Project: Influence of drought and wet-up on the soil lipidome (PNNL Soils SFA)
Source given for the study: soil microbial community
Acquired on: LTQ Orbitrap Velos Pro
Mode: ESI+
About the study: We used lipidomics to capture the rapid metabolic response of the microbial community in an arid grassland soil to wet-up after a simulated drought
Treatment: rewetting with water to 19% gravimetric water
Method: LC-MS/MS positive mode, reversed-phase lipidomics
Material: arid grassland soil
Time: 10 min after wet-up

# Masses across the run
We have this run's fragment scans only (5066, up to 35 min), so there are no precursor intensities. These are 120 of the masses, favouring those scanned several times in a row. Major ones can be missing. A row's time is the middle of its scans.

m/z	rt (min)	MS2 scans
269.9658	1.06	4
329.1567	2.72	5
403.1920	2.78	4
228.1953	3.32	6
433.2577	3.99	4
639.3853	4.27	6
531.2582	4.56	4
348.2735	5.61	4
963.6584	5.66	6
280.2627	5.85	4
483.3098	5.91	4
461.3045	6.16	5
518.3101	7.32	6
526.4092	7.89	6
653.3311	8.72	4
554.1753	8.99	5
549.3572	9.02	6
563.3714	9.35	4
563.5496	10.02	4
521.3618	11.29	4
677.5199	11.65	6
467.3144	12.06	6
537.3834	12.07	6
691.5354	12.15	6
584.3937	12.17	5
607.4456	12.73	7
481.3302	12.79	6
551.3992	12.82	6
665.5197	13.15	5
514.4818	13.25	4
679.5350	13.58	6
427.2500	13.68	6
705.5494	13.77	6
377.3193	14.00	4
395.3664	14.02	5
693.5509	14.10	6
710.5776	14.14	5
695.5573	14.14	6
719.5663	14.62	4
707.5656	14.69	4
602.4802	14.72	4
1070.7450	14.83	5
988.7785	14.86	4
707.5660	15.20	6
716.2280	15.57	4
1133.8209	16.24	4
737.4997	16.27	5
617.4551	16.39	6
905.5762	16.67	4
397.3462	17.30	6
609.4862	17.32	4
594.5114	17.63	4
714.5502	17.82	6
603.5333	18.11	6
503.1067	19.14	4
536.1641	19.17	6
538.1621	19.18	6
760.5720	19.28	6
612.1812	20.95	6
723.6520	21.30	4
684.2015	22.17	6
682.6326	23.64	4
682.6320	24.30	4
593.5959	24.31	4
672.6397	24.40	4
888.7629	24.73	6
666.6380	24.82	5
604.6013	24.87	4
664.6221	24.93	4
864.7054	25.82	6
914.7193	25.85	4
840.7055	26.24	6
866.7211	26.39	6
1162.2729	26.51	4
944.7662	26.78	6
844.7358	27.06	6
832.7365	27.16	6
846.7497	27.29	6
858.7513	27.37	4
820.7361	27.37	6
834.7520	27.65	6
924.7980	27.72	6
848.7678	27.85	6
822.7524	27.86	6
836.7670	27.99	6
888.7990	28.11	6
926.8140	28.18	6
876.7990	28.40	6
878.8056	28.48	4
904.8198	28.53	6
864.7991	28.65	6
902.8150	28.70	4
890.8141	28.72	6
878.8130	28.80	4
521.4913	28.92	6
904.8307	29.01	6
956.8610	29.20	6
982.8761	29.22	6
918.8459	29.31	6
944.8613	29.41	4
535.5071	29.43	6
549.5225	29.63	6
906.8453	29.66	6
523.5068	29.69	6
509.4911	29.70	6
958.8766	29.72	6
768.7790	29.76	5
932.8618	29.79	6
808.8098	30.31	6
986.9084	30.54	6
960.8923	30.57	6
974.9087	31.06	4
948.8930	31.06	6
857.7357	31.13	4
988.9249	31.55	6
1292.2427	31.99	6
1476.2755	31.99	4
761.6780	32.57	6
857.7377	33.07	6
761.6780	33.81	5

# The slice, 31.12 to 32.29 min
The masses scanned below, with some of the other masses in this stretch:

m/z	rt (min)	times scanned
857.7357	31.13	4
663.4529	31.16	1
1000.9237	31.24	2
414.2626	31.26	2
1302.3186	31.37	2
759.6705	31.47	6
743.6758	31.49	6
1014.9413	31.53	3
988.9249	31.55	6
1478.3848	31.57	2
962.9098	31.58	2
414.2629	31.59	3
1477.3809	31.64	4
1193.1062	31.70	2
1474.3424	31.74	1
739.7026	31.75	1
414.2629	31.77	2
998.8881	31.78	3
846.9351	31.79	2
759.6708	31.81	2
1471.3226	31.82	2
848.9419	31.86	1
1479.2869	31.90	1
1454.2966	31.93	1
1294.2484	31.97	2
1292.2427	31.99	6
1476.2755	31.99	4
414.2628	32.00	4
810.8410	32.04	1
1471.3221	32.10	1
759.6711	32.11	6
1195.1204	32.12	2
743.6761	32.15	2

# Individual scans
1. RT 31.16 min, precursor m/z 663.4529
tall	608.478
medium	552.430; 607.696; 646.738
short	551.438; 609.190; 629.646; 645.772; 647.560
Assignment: The ion is C42H64O4P+. This scan alone may not settle the call.

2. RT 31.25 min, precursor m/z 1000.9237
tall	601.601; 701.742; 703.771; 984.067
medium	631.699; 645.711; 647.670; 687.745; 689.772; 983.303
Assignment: Best ion formula, uncertain: C64H122NO6+.

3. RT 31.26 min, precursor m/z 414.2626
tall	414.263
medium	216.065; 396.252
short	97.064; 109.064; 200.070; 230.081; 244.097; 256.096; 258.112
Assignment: Ion C25H36NO4+, likely [M+H]+ of C25H35NO4; structure open.
Ranked candidates for C25H35NO4 [M+H]+:
- CCC(C)CC(C)CCC1CCCC(c2c(O)c(-c3ccc(O)cc3)c[nH]c2=O)O1, p=0.21
- CCC(C)CC(C)CCC1CCCC(c2c(O)c(-c3ccccc3)cn(O)c2=O)O1 (in silico), p=0.04
- not listed, p=0.75
Peak assignments:
- 414.263 precursor
- 396.252 C25H34NO3+ (H2O lost)
- 230.081 C13H12NO3+
- 216.065 C12H10NO3+

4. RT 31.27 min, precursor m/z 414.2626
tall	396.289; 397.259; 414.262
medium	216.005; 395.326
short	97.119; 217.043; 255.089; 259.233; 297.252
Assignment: The ion is C25H36NO4+. This scan alone may not settle the call. Much of the strong signal is not assigned to this ion.

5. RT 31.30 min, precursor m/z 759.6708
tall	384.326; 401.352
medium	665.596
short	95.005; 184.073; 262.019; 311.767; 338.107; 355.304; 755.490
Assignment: Tentative formulas, best first: C44H92N2O5P+ 0.19. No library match.

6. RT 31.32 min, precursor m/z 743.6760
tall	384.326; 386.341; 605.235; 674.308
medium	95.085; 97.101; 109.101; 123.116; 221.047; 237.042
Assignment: Low-mass fragments fit 123.116 C9H15+, 109.101 C8H13+, 97.101 C7H13+, 95.085 C7H11+. No formula scored well. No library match.

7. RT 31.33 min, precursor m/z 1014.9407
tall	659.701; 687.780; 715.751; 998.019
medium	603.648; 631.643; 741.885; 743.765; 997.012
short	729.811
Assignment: Best ion formula, uncertain: C65H124NO6+.

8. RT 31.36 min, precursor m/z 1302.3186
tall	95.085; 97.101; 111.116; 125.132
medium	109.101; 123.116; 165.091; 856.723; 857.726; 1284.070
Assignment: Low-mass fragments fit 125.132 C9H17+, 123.116 C9H15+, 111.116 C8H15+, 109.101 C8H13+, 97.101 C7H13+, 95.085 C7H11+. No formula scored well. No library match.

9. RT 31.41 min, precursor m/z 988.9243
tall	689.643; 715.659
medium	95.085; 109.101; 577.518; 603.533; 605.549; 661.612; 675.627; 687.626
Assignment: [M+NH4]+ of TG 60:2, C63H118O6 (rule-based lipid annotation).
Peak assignments:
- 715.659 C47H87O4+
- 689.643 C45H85O4+
- 687.626 C45H83O4+
- 675.627 C44H83O4+
- 661.612 C43H81O4+
- 605.549 C39H73O4+
- 603.533 C39H71O4+
- 577.518 C37H69O4+
- 109.101 C8H13+
- 95.085 C7H11+

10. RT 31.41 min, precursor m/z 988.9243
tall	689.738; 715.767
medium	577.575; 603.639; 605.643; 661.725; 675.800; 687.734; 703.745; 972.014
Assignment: Best ion formula, uncertain: C63H122NO6+.

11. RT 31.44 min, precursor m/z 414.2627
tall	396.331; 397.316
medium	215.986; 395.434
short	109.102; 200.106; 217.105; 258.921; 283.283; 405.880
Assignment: The ion is C25H36NO4+. This scan alone may not settle the call. Much of the strong signal is not assigned to this ion.

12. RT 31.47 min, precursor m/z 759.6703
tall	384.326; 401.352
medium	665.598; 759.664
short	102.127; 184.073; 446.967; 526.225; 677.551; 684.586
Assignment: Low-mass fragments fit 102.127 C6H16N+. Tentative formulas, best first: C44H92N2O5P+ 0.14; C46H87N4O4+ 0.08. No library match.

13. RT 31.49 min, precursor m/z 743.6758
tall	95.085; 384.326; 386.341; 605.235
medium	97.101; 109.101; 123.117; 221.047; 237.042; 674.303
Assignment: Low-mass fragments fit 123.117 C9H15+, 109.101 C8H13+, 97.101 C7H13+, 95.085 C7H11+. No formula scored well. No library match.

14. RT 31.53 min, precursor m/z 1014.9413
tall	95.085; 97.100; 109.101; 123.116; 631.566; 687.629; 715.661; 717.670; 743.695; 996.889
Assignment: The ion is C65H124NO6+.

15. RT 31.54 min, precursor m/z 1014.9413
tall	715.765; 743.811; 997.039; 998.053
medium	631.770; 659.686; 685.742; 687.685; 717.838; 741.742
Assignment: Best ion formula, uncertain: C65H124NO6+.

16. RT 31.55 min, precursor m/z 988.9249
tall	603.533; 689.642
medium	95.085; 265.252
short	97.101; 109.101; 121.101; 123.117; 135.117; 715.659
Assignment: [M+NH4]+ of TG 60:2, C63H118O6 (rule-based lipid annotation).
Peak assignments:
- 715.659 C47H87O4+
- 689.642 C45H85O4+
- 603.533 C39H71O4+
- 265.252 C18H33O+
- 135.117 C10H15+
- 123.117 C9H15+
- 121.101 C9H13+
- 109.101 C8H13+
- 97.101 C7H13+
- 95.085 C7H11+

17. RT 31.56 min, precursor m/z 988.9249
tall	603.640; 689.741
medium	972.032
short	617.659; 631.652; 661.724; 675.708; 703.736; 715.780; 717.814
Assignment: The ion is C63H122NO6+. This scan alone may not settle the call.
Peak assignments:
- 603.640 C42H83O+

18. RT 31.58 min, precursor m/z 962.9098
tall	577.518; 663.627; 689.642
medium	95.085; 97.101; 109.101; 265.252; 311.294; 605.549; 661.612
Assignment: triacylglycerol; TG 58:1; C61H116O6; [M+NH4]+.
Peak assignments:
- 689.642 C45H85O4+
- 663.627 C43H83O4+
- 661.612 C43H81O4+
- 605.549 C39H73O4+
- 577.518 C37H69O4+
- 311.294 C20H39O2+
- 265.252 C18H33O+
- 109.101 C8H13+
- 97.101 C7H13+
- 95.085 C7H11+

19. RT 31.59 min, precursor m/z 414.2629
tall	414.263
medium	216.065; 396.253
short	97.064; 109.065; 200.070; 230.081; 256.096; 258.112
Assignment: Ion C25H36NO4+, likely [M+H]+ of C25H35NO4; structure open.
Ranked candidates for C25H35NO4 [M+H]+:
- CCC(C)CC(C)CCC1CCCC(c2c(O)c(-c3ccc(O)cc3)c[nH]c2=O)O1, p=0.21
- CCC(C)CC(C)CCC1CCCC(c2c(O)c(-c3ccccc3)cn(O)c2=O)O1 (in silico), p=0.04
- not listed, p=0.75
Peak assignments:
- 414.263 precursor
- 396.253 C25H34NO3+ (H2O lost)
- 230.081 C13H12NO3+
- 216.065 C12H10NO3+

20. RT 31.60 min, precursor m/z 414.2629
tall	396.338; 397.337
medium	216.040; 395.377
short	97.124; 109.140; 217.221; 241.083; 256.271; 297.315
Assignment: The ion is C25H36NO4+. This scan alone may not settle the call. Much of the strong signal is not assigned to this ion.

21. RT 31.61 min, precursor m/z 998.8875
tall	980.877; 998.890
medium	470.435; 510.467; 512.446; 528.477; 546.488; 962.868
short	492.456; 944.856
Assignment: Losses from the precursor: H2O to 980.877, 2 H2O to 962.868. No formula scored well. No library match.

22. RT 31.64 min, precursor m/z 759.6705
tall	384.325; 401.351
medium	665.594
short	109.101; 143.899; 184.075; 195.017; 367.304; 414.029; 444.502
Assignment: Low-mass fragments fit 109.101 C8H13+. Tentative formulas, best first: C44H92N2O5P+ 0.14. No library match.

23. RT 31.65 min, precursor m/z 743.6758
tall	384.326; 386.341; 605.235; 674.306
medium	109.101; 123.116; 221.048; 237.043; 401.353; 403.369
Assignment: Low-mass fragments fit 123.116 C9H15+, 109.101 C8H13+. No formula scored well. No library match.

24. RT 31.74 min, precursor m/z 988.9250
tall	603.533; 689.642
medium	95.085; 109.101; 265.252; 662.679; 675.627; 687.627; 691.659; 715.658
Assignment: triacylglycerol; TG 60:2; C63H118O6; [M+NH4]+.
Peak assignments:
- 715.658 C47H87O4+
- 691.659 C45H87O4+
- 689.642 C45H85O4+
- 687.627 C45H83O4+
- 675.627 C44H83O4+
- 662.679 C44H88NO2+
- 603.533 C39H71O4+
- 265.252 C18H33O+
- 109.101 C8H13+
- 95.085 C7H11+

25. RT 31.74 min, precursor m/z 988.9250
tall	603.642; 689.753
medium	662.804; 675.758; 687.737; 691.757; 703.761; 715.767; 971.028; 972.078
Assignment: Ion C63H122NO6+, likely [M+NH4]+ of C63H118O6; structure open. Class: Glycerolipids.
Peak assignments:
- 715.767 C50H99O+
- 689.753 C48H97O+
- 687.737 C48H95O+
- 603.642 C42H83O+

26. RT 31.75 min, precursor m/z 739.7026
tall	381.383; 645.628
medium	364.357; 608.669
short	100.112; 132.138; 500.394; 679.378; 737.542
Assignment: Low-mass fragments fit 132.138 C7H18NO+, 100.112 C6H14N+. Tentative formulas, best first: C49H91N2O2+ 0.44. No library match.

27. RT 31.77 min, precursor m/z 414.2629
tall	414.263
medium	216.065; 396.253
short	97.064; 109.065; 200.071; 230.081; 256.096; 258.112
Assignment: Ion C25H36NO4+, likely [M+H]+ of C25H35NO4; structure open.
Ranked candidates for C25H35NO4 [M+H]+:
- CCC(C)CC(C)CCC1CCCC(c2c(O)c(-c3ccc(O)cc3)c[nH]c2=O)O1, p=0.21
- CCC(C)CC(C)CCC1CCCC(c2c(O)c(-c3ccccc3)cn(O)c2=O)O1 (in silico), p=0.04
- not listed, p=0.75
Peak assignments:
- 414.263 precursor
- 396.253 C25H34NO3+ (H2O lost)
- 230.081 C13H12NO3+
- 216.065 C12H10NO3+

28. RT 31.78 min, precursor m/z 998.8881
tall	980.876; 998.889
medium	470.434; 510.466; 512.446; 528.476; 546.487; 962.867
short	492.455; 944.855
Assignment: Losses from the precursor: H2O to 980.876, 2 H2O to 962.867. No formula scored well. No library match.

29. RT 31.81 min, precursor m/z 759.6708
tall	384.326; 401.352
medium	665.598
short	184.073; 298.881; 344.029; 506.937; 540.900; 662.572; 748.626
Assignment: Tentative formulas, best first: C44H92N2O5P+ 0.12. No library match.

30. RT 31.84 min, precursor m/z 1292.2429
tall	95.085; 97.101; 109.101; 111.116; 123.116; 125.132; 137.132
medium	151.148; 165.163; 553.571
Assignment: Low-mass fragments fit 165.163 C12H21+, 151.148 C11H19+, 137.132 C10H17+, 125.132 C9H17+, 123.116 C9H15+, 111.116 C8H15+, 109.101 C8H13+, 97.101 C7H13+, 95.085 C7H11+. No formula scored well. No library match.

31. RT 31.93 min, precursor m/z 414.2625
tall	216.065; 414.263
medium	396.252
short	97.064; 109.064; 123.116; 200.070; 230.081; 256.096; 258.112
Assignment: Ion C25H36NO4+, likely [M+H]+ of C25H35NO4; structure open.
Ranked candidates for C25H35NO4 [M+H]+:
- CCC(C)CC(C)CCC1CCCC(c2c(O)c(-c3ccc(O)cc3)c[nH]c2=O)O1, p=0.21
- CCC(C)CC(C)CCC1CCCC(c2c(O)c(-c3ccccc3)cn(O)c2=O)O1 (in silico), p=0.04
- not listed, p=0.75
Peak assignments:
- 414.263 precursor
- 396.252 C25H34NO3+ (H2O lost)
- 230.081 C13H12NO3+
- 216.065 C12H10NO3+
- 200.070 C12H10NO2+

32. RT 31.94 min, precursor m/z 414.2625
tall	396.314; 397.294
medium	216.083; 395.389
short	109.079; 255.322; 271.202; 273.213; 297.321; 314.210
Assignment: The ion is C25H36NO4+. This scan alone may not settle the call. Much of the strong signal is not assigned to this ion.

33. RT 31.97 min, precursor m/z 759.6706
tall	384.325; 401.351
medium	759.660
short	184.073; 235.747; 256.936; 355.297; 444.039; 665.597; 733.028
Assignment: Tentative formulas, best first: C44H92N2O5P+ 0.16. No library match.

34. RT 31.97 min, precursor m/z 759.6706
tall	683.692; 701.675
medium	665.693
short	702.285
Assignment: Tentative formulas, best first: C44H92N2O5P+ 0.09. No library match.

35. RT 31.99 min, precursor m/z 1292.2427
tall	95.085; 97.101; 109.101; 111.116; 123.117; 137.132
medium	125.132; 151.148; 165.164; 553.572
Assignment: Low-mass fragments fit 165.164 C12H21+, 151.148 C11H19+, 137.132 C10H17+, 125.132 C9H17+, 123.117 C9H15+, 111.116 C8H15+, 109.101 C8H13+, 97.101 C7H13+, 95.085 C7H11+. No formula scored well. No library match.

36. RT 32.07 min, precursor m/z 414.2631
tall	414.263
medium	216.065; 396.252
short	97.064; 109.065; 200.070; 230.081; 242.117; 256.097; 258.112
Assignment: Ion C25H36NO4+, likely [M+H]+ of C25H35NO4; structure open.
Ranked candidates for C25H35NO4 [M+H]+:
- CCC(C)CC(C)CCC1CCCC(c2c(O)c(-c3ccc(O)cc3)c[nH]c2=O)O1, p=0.21
- CCC(C)CC(C)CCC1CCCC(c2c(O)c(-c3ccccc3)cn(O)c2=O)O1 (in silico), p=0.04
- not listed, p=0.75
Peak assignments:
- 414.263 precursor
- 396.252 C25H34NO3+ (H2O lost)
- 230.081 C13H12NO3+
- 216.065 C12H10NO3+

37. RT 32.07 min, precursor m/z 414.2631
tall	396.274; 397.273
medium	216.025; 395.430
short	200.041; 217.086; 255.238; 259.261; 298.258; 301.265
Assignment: The ion is C25H36NO4+. This scan alone may not settle the call. Much of the strong signal is not assigned to this ion.

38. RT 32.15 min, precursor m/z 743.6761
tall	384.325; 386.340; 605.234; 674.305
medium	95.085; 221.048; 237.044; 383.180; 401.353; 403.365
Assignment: Low-mass fragments fit 95.085 C7H11+. No formula scored well. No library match.

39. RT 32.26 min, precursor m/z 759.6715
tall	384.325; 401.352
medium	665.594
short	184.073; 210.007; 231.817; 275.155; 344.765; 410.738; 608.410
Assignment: Tentative formulas, best first: C44H92N2O5P+ 0.21. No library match.

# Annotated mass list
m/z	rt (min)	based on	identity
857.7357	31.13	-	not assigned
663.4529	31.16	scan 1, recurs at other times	probably C42H64O4P+ (perhaps background, or a peak's tail)
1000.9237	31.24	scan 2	tentatively C64H122NO6+
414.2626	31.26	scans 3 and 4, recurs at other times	probably C25H35NO4 [M+H]+ (perhaps background, or a peak's tail)
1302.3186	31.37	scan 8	not assigned
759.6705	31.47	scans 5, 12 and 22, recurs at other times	not assigned (perhaps background, or a peak's tail)
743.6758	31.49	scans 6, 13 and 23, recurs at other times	not assigned (perhaps background, or a peak's tail)
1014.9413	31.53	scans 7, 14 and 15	tentatively C65H124NO6+
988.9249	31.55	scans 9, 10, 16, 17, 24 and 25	TG 60:2, C63H118O6 [M+NH4]+
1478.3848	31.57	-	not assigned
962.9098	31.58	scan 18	TG 58:1, C61H116O6 [M+NH4]+
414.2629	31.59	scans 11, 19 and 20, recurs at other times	probably C25H35NO4 [M+H]+ (perhaps background, or a peak's tail)
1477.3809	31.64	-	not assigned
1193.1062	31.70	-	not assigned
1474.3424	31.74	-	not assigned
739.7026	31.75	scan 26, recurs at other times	not assigned (perhaps background, or a peak's tail)
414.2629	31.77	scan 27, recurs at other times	probably C25H35NO4 [M+H]+ (perhaps background, or a peak's tail)
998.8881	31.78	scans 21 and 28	not assigned
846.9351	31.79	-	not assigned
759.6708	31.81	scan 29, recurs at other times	not assigned (perhaps background, or a peak's tail)
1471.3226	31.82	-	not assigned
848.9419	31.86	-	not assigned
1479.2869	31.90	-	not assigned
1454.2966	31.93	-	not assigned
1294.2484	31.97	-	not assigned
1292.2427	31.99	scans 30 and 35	not assigned
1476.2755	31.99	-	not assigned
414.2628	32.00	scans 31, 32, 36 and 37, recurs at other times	probably C25H35NO4 [M+H]+ (perhaps background, or a peak's tail)
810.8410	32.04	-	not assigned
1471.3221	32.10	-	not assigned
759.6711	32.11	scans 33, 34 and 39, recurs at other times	not assigned (perhaps background, or a peak's tail)
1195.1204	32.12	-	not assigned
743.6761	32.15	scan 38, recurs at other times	not assigned (perhaps background, or a peak's tail)